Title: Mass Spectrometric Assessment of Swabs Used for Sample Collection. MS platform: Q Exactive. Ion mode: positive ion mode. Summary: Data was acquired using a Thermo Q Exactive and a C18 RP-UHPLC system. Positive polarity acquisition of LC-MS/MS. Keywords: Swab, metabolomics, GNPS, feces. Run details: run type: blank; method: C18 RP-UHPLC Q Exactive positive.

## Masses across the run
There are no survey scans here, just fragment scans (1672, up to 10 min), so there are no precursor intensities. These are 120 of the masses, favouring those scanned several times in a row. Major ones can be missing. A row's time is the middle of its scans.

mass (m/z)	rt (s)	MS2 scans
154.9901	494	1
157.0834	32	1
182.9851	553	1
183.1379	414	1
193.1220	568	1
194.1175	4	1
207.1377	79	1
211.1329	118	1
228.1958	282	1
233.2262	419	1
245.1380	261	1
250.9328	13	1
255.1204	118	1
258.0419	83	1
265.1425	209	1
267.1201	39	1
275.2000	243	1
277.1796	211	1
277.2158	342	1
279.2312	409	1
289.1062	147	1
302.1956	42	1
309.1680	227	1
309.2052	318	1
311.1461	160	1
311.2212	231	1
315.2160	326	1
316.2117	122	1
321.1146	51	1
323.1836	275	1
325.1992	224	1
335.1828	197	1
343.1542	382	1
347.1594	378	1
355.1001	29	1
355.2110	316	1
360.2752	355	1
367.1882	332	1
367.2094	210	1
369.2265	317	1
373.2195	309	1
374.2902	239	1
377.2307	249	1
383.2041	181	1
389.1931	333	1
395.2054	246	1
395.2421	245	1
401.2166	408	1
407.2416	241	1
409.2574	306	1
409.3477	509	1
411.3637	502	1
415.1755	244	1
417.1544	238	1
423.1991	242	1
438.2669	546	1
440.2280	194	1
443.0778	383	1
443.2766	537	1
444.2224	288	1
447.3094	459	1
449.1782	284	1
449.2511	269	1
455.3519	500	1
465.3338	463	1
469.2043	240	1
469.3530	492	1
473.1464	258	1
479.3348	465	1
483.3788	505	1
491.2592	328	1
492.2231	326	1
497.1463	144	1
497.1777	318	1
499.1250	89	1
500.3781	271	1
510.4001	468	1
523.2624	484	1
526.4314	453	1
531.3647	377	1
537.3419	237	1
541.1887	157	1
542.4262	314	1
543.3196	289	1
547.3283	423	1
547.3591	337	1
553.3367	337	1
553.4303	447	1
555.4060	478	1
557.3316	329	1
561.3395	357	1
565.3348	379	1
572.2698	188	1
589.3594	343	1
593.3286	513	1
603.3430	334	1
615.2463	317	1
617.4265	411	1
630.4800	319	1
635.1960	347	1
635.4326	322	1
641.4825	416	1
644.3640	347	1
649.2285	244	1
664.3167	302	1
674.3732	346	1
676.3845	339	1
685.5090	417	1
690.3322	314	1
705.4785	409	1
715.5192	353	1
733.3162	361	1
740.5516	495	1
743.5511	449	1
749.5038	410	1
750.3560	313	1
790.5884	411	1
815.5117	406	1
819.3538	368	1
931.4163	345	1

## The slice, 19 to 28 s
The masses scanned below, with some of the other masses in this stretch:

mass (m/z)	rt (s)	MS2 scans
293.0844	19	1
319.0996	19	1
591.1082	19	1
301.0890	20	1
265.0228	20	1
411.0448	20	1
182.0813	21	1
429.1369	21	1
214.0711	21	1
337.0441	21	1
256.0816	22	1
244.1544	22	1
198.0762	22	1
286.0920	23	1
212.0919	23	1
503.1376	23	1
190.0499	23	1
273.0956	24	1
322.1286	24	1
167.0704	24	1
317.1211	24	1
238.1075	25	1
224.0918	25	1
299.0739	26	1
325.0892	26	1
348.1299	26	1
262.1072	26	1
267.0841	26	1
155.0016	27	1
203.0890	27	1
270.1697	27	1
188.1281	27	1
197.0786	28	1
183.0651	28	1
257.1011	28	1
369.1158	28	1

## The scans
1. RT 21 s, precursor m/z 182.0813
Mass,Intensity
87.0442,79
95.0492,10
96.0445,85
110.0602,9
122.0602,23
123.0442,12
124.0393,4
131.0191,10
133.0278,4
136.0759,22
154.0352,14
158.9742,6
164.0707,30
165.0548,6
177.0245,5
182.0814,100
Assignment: Ion formula C9H12NO3+; adduct and structure open.
Ranked candidates for C9H11NO3 [M+H]+: 4-(4-oxo-1-pyridinyl)butanoic acid, O=C(O)CCCn1ccc(=O)cc1: 6%; 4-(2-oxo-1-pyridinyl)butanoic acid, O=C(O)CCCn1ccccc1=O: 4%; O=C([O-])CCC[n+]1cccc(O)c1 (in silico): 4%; something else: 86%
Annotated peaks: 182.0814 C9H12NO3+ (precursor); 165.0548 C9H9O3+ (loss of NH3); 164.0707 C9H10NO2+ (loss of H2O); 136.0759 C8H10NO+ (loss of CH2O2); 133.0278 C8H5O2+; 124.0393 C6H6NO2+ (loss of C3H6O); 123.0442 C7H7O2+ (loss of C2H5NO); 122.0602 C7H8NO+ (loss of C2H4O2); 110.0602 C6H8NO+ (loss of C3H4O2); 96.0445 C5H6NO+ (loss of C4H6O2); 95.0492 C6H7O+ (loss of C3H5NO2); 87.0442 C4H7O2+ (loss of C5H5NO)

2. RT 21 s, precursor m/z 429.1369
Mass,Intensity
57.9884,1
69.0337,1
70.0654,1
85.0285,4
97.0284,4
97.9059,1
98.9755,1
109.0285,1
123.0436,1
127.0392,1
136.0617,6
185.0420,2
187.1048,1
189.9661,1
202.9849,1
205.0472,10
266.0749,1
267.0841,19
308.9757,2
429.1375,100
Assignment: Tentatively COc1cc(C(O)C(O)CO)cc(OC)c1OC1OC(CO)C(O)C(O)C1O or a related isomer (C17H26O11, [M+Na]+).
Annotated peaks: 429.1375 C17H26NaO11+ (precursor); 267.0841 C11H16NaO6+; 205.0472 C9H10NaO4+; 185.0420 C6H10NaO5+; 127.0392 C6H7O3+; 123.0436 C7H7O2+; 109.0285 C6H5O2+; 97.0284 C5H5O2+; 85.0285 C4H5O2+; 69.0337 C4H5O+

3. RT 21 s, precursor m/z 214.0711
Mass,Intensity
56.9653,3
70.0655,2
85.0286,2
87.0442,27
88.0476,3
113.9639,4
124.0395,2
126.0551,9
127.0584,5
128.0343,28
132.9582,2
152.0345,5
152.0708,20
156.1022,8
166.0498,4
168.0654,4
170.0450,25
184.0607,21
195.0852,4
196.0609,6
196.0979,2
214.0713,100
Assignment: Likely formula C9H11NO5 ([M+H]+, ion C9H12NO5+).
Annotated peaks: 214.0713 C9H12NO5+ (precursor); 196.0609 C9H10NO4+ (loss of H2O); 184.0607 C8H10NO4+ (loss of CH2O); 170.0450 C7H8NO4+ (loss of C2H4O); 168.0654 C8H10NO3+ (loss of CH2O2); 166.0498 C8H8NO3+ (loss of CH4O2); 152.0708 C8H10NO2+ (loss of CH2O3); 152.0345 C7H6NO3+ (loss of C2H6O2); 128.0343 C5H6NO3+ (loss of C4H6O2); 126.0551 C6H8NO2+ (loss of C3H4O3); 124.0395 C6H6NO2+ (loss of C3H6O3); 87.0442 C4H7O2+; 85.0286 C4H5O2+; 70.0655 C4H8N+

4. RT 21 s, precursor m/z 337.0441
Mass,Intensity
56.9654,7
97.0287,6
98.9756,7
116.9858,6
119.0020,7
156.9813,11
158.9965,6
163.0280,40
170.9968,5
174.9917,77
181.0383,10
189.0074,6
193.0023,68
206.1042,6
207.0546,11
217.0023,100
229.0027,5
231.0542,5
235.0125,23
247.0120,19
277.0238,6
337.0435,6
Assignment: Likely metal adduct ion.

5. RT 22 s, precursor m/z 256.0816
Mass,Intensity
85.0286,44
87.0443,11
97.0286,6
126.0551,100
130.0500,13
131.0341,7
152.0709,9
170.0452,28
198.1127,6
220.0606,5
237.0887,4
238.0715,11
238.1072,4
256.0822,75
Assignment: Ion formula C11H14NO6+; adduct and structure open.
Ranked candidates for C11H13NO6 [M+H]+: 2-(3-hydroxy-2-methyl-4-oxo-1-pyridinyl)pentanedioic acid, Cc1c(O)c(=O)ccn1C(CCC(=O)O)C(=O)O: 13%; something else: 87%
Annotated peaks: 256.0822 C11H14NO6+ (precursor); 238.0715 C11H12NO5+ (loss of H2O); 220.0606 C11H10NO4+ (loss of 2 H2O); 170.0452 C7H8NO4+ (loss of C4H6O2); 152.0709 C8H10NO2+; 131.0341 C5H7O4+; 130.0500 C5H8NO3+; 126.0551 C6H8NO2+; 97.0286 C5H5O2+; 87.0443 C4H7O2+; 85.0286 C4H5O2+

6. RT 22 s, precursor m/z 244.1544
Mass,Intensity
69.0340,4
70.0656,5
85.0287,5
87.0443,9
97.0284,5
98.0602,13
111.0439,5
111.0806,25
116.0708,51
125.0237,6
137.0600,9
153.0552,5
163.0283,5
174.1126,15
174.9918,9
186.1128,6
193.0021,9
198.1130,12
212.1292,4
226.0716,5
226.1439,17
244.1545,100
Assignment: Ion formula C12H22NO4+; adduct and structure open.
Annotated peaks: 244.1545 C12H22NO4+ (precursor); 226.1439 C12H20NO3+ (loss of H2O); 198.1130 C10H16NO3+ (loss of C2H6O); 186.1128 C9H16NO3+ (loss of C3H6O); 174.1126 C8H16NO3+ (loss of C4H6O); 125.0237 C6H5O3+; 116.0708 C5H10NO2+; 111.0806 C7H11O+; 111.0439 C6H7O2+; 98.0602 C5H8NO+; 97.0284 C5H5O2+; 87.0443 C4H7O2+; 85.0287 C4H5O2+; 70.0656 C4H8N+; 69.0340 C4H5O+

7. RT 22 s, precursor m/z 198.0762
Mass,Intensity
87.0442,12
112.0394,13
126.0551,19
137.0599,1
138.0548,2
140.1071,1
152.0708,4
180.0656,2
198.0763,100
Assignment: Ion formula C9H12NO4+; adduct and structure open.
Annotated peaks: 198.0763 C9H12NO4+ (precursor); 180.0656 C9H10NO3+ (loss of H2O); 152.0708 C8H10NO2+ (loss of CH2O2); 138.0548 C7H8NO2+ (loss of C2H4O2); 137.0599 C8H9O2+ (loss of CH3NO2); 126.0551 C6H8NO2+ (loss of C3H4O2); 112.0394 C5H6NO2+ (loss of C4H6O2); 87.0442 C4H7O2+

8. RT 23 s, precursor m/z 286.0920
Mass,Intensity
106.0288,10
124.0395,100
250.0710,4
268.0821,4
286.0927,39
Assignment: Ion formula C12H16NO7+; adduct and structure open.
Ranked candidates: Buchananine, O=C(OCC1OC(O)C(O)C(O)C1O)c1cccnc1 as [M+H]+: 25%; O=CC(O)C(O)C(O)C(O)COC(=O)c1ccncc1 as [M+H]+: 6%; O=CC(O)C(O)C(O)C(O)COC(=O)c1cccnc1 as [M+H]+: 5%; N-Glucosylnicotinate, O=C(O)c1ccc[n+](C2OC(CO)C(O)C(O)C2O)c1 as [M]+: 3%; something else: 61%
Annotated peaks: 286.0927 C12H16NO7+ (precursor); 268.0821 C12H14NO6+ (loss of H2O); 250.0710 C12H12NO5+ (loss of 2 H2O); 124.0395 C6H6NO2+; 106.0288 C6H4NO+

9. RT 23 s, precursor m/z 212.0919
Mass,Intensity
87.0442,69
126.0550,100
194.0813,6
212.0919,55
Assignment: Likely formula C10H13NO4 ([M+H]+, ion C10H14NO4+).
Ranked candidates for C10H13NO4 [M+H]+: 4-(3-hydroxy-2-methyl-4-oxo-1-pyridinyl)butanoic acid, Cc1c(O)c(=O)ccn1CCCC(=O)O: 12%; 4-[5-hydroxy-2-(hydroxymethyl)pyridin-1-ium-1-yl]butanoate, O=C([O-])CCC[n+]1cc(O)ccc1CO: 4%; something else: 84%
Annotated peaks: 212.0919 C10H14NO4+ (precursor); 194.0813 C10H12NO3+ (loss of H2O); 126.0550 C6H8NO2+ (loss of C4H6O2); 87.0442 C4H7O2+

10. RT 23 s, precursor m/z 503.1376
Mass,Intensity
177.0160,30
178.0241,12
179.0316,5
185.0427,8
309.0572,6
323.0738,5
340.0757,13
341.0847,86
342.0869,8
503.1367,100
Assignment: Likely formula C19H28O14 ([M+Na]+, ion C19H28NaO14+). Likely class: Organooxygen compounds.
Ranked candidates for C19H28O14 [M+Na]+: COc1cc(O)cc(OC2OC(CO)C(O)C(O)C2O)c1OC1OC(CO)C(O)C(O)C1O (in silico): 11%; COc1c(OC2OC(CO)C(O)C(O)C2O)ccc(OC2OC(CO)C(O)C(O)C2O)c1O (in silico): 4%; COc1cc(OC2OC(CO)C(O)C(O)C2O)cc(O)c1OC1OC(CO)C(O)C(O)C1O (in silico): 4%; something else: 81%
Annotated peaks: 503.1367 C19H28NaO14+ (precursor); 341.0847 C13H18NaO9+; 340.0757 C13H17NaO9+•; 323.0738 C13H16NaO8+; 309.0572 C12H14NaO8+; 185.0427 C6H10NaO5+; 179.0316 C7H8NaO4+; 178.0241 C7H7NaO4+•; 177.0160 C7H6NaO4+

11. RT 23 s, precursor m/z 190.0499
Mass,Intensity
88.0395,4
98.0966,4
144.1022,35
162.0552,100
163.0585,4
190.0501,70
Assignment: Mass differences fit CO to 162.0552.

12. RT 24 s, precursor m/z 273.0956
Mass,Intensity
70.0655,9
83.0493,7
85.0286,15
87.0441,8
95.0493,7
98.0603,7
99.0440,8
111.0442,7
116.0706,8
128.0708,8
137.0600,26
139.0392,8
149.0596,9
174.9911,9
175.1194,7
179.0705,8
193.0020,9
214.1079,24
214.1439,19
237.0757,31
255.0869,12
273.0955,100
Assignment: Mass differences fit 2 H2O to 237.0757, H3PO4 to 175.1194, C6H10O5 to 111.0442. Small ions: 139.0392 C7H7O3+, 137.0600 C8H9O2+, 128.0708 C6H10NO2+, 116.0706 C5H10NO2+, 111.0442 C6H7O2+, 99.0440 C5H7O2+, 98.0603 C5H8NO+, 95.0493 C6H7O+, 87.0441 C4H7O2+, 85.0286 C4H5O2+, 83.0493 C5H7O+, 70.0655 C4H8N+.

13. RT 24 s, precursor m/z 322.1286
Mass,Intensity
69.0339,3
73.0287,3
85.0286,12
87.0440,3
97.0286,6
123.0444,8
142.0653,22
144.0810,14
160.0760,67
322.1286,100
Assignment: Likely formula C16H19NO6 ([M+H]+, ion C16H20NO6+).
Annotated peaks: 322.1286 C16H20NO6+ (precursor); 160.0760 C10H10NO+; 144.0810 C10H10N+; 142.0653 C10H8N+; 123.0444 C7H7O2+; 97.0286 C5H5O2+; 87.0440 C4H7O2+; 85.0286 C4H5O2+; 73.0287 C3H5O2+; 69.0339 C4H5O+

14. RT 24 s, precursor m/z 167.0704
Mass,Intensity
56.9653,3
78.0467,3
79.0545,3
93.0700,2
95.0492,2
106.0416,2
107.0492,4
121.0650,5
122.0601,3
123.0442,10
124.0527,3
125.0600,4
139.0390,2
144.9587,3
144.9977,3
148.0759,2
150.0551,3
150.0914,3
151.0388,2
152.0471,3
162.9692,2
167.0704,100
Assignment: Ion formula C9H11O3+; adduct and structure open.
Annotated peaks: 167.0704 C9H11O3+ (precursor); 152.0471 C8H8O3+•; 151.0388 C8H7O3+ (loss of CH4); 139.0390 C7H7O3+ (loss of C2H4); 125.0600 C7H9O2+ (loss of C2H2O); 124.0527 C7H8O2+•; 123.0442 C7H7O2+ (loss of C2H4O); 121.0650 C8H9O+ (loss of CH2O2); 107.0492 C7H7O+ (loss of C2H4O2); 106.0416 C7H6O+•; 95.0492 C6H7O+ (loss of C3H4O2); 93.0700 C7H9+ (loss of C2H2O3); 79.0545 C6H7+ (loss of C3H4O3); 78.0467 C6H6+•

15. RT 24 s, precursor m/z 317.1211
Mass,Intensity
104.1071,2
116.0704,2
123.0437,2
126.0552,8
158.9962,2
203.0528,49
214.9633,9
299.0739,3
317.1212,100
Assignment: Likely formula C12H22O8 ([M+Na]+, ion C12H22NaO8+).
Annotated peaks: 317.1212 C12H22NaO8+ (precursor); 203.0528 C6H12NaO6+; 123.0437 C7H7O2+

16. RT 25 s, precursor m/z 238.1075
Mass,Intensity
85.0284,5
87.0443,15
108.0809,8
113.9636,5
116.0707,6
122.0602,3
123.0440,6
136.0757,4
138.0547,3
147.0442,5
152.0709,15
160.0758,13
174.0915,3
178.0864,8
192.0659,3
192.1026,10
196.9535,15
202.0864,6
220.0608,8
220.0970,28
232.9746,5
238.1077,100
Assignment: Ion formula C12H16NO4+; adduct and structure open.
Annotated peaks: 238.1077 C12H16NO4+ (precursor); 220.0970 C12H14NO3+ (loss of H2O); 202.0864 C12H12NO2+ (loss of 2 H2O); 192.1026 C11H14NO2+ (loss of CH2O2); 192.0659 C10H10NO3+ (loss of C2H6O); 178.0864 C10H12NO2+ (loss of C2H4O2); 174.0915 C11H12NO+ (loss of CH2O2 + H2O); 160.0758 C10H10NO+ (loss of C2H6O3); 152.0709 C8H10NO2+ (loss of C4H6O2); 147.0442 C9H7O2+ (loss of C3H9NO2); 138.0547 C7H8NO2+; 136.0757 C8H10NO+; 123.0440 C7H7O2+; 122.0602 C7H8NO+; 116.0707 C5H10NO2+; 108.0809 C7H10N+; 87.0443 C4H7O2+; 85.0284 C4H5O2+

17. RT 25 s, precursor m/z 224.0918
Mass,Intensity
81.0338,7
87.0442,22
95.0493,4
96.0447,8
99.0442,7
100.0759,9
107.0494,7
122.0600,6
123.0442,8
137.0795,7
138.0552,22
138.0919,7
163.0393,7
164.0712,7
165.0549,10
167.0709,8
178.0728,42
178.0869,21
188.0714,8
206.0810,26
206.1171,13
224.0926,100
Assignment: Likely formula C11H13NO4 ([M+H]+, ion C11H14NO4+).
Annotated peaks: 224.0926 C11H14NO4+ (precursor); 206.0810 C11H12NO3+ (loss of H2O); 188.0714 C11H10NO2+ (loss of 2 H2O); 178.0869 C10H12NO2+ (loss of CH2O2); 167.0709 C9H11O3+ (loss of C2H3NO); 165.0549 C9H9O3+ (loss of C2H5NO); 164.0712 C9H10NO2+ (loss of C2H4O2); 163.0393 C9H7O3+ (loss of C2H7NO); 138.0919 C8H12NO+ (loss of C3H2O3); 138.0552 C7H8NO2+ (loss of C4H6O2); 123.0442 C7H7O2+; 122.0600 C7H8NO+; 107.0494 C7H7O+; 100.0759 C5H10NO+; 99.0442 C5H7O2+; 96.0447 C5H6NO+; 95.0493 C6H7O+; 87.0442 C4H7O2+; 81.0338 C5H5O+

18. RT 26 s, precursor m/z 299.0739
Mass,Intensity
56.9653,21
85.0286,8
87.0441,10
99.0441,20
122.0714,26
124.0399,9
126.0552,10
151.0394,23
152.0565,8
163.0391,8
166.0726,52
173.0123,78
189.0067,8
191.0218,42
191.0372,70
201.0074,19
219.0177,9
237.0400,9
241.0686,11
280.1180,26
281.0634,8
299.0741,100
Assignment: Small ions: 166.0726 C6H8N5O+, 126.0552 C6H8NO2+, 124.0399 C6H6NO2+, 122.0714 C6H8N3+, 99.0441 C5H7O2+, 87.0441 C4H7O2+, 85.0286 C4H5O2+.

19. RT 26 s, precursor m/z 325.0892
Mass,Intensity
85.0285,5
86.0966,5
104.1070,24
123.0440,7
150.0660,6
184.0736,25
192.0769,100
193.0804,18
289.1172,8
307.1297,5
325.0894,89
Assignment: Tentative composition C13H18NaO8+. This scan alone may not settle the call.

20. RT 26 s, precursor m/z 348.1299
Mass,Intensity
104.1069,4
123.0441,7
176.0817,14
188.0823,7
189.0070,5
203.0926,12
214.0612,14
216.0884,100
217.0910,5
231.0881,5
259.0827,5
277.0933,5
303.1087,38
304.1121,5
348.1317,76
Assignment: [M+H]+ of C15H17N5O5; probably Kinetin Riboside, OCC1OC(n2cnc3c(NCc4ccco4)ncnc32)C(O)C1O or a near isomer.
Ranked candidates for C15H17N5O5 [M+H]+: Kinetin Riboside, OCC1OC(n2cnc3c(NCc4ccco4)ncnc32)C(O)C1O: 47%; CC#Cc1nc(N)c2c(C(N)=O)cn(C3OC(CO)C(O)C3O)c2n1: 6%; something else: 47%
Annotated peaks: 348.1317 C15H18N5O5+ (precursor); 303.1087 C14H15N4O4+ (loss of CH3NO); 277.0933 C12H13N4O4+ (loss of C3H5NO); 259.0827 C12H11N4O3+ (loss of C3H7NO2); 231.0881 C11H11N4O2+; 216.0884 C10H10N5O+; 214.0612 C11H8N3O2+; 203.0926 C10H11N4O+; 188.0823 C10H10N3O+; 176.0817 C9H10N3O+; 123.0441 C7H7O2+

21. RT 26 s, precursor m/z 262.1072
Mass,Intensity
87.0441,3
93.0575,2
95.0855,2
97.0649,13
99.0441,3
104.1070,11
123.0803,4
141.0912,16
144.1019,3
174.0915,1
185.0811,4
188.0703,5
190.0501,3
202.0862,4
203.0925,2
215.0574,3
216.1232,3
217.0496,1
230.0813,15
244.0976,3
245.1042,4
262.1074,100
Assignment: Likely formula C14H15NO4 ([M+H]+, ion C14H16NO4+).
Annotated peaks: 262.1074 C14H16NO4+ (precursor); 245.1042 C14H15NO3+•; 244.0976 C14H14NO3+ (loss of H2O); 230.0813 C13H12NO3+ (loss of CH4O); 217.0496 C12H9O4+ (loss of C2H7N); 215.0574 C12H9NO3+•; 202.0862 C12H12NO2+ (loss of C2H4O2); 190.0501 C10H8NO3+ (loss of C4H8O); 188.0703 C11H10NO2+ (loss of C3H6O2); 185.0811 C9H13O4+ (loss of C5H3N); 174.0915 C11H12NO+ (loss of C3H4O3); 141.0912 C8H13O2+; 123.0803 C8H11O+; 99.0441 C5H7O2+; 97.0649 C6H9O+; 95.0855 C7H11+; 93.0575 C6H7N+•; 87.0441 C4H7O2+

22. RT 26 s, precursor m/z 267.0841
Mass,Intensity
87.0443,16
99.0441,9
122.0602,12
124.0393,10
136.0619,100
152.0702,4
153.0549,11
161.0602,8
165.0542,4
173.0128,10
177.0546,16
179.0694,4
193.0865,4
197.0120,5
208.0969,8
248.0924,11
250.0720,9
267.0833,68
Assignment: Tentative composition C11H16NaO6+. Another ion of the same compound would help confirm this.

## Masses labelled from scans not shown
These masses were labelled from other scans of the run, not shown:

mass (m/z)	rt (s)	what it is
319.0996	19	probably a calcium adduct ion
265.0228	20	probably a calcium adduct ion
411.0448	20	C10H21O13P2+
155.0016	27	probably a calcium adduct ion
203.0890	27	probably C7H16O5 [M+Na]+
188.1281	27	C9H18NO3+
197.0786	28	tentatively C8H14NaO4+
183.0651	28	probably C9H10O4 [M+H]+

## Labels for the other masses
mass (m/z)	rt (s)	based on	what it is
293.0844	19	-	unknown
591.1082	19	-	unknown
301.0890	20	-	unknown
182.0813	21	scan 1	C9H12NO3+
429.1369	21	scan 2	tentatively COc1cc(C(O)C(O)CO)cc(OC)c1OC1OC(CO)C(O)C(O)C1O or an isomer, C17H26O11 [M+Na]+
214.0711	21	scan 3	probably C9H11NO5 [M+H]+
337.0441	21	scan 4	probably a metal adduct ion
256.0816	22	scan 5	C11H14NO6+
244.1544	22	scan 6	C12H22NO4+
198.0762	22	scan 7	C9H12NO4+
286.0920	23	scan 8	C12H16NO7+
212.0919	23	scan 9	probably C10H13NO4 [M+H]+
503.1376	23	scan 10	probably C19H28O14 [M+Na]+
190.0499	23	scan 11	unknown
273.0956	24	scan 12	unknown
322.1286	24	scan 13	probably C16H19NO6 [M+H]+
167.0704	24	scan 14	C9H11O3+
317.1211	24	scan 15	probably C12H22O8 [M+Na]+
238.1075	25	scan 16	C12H16NO4+
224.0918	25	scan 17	probably C11H13NO4 [M+H]+
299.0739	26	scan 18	unknown
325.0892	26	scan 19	tentatively C13H18NaO8+
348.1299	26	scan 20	likely Kinetin Riboside or an isomer, C15H17N5O5 [M+H]+
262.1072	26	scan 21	probably C14H15NO4 [M+H]+
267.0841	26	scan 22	tentatively C11H16NaO6+
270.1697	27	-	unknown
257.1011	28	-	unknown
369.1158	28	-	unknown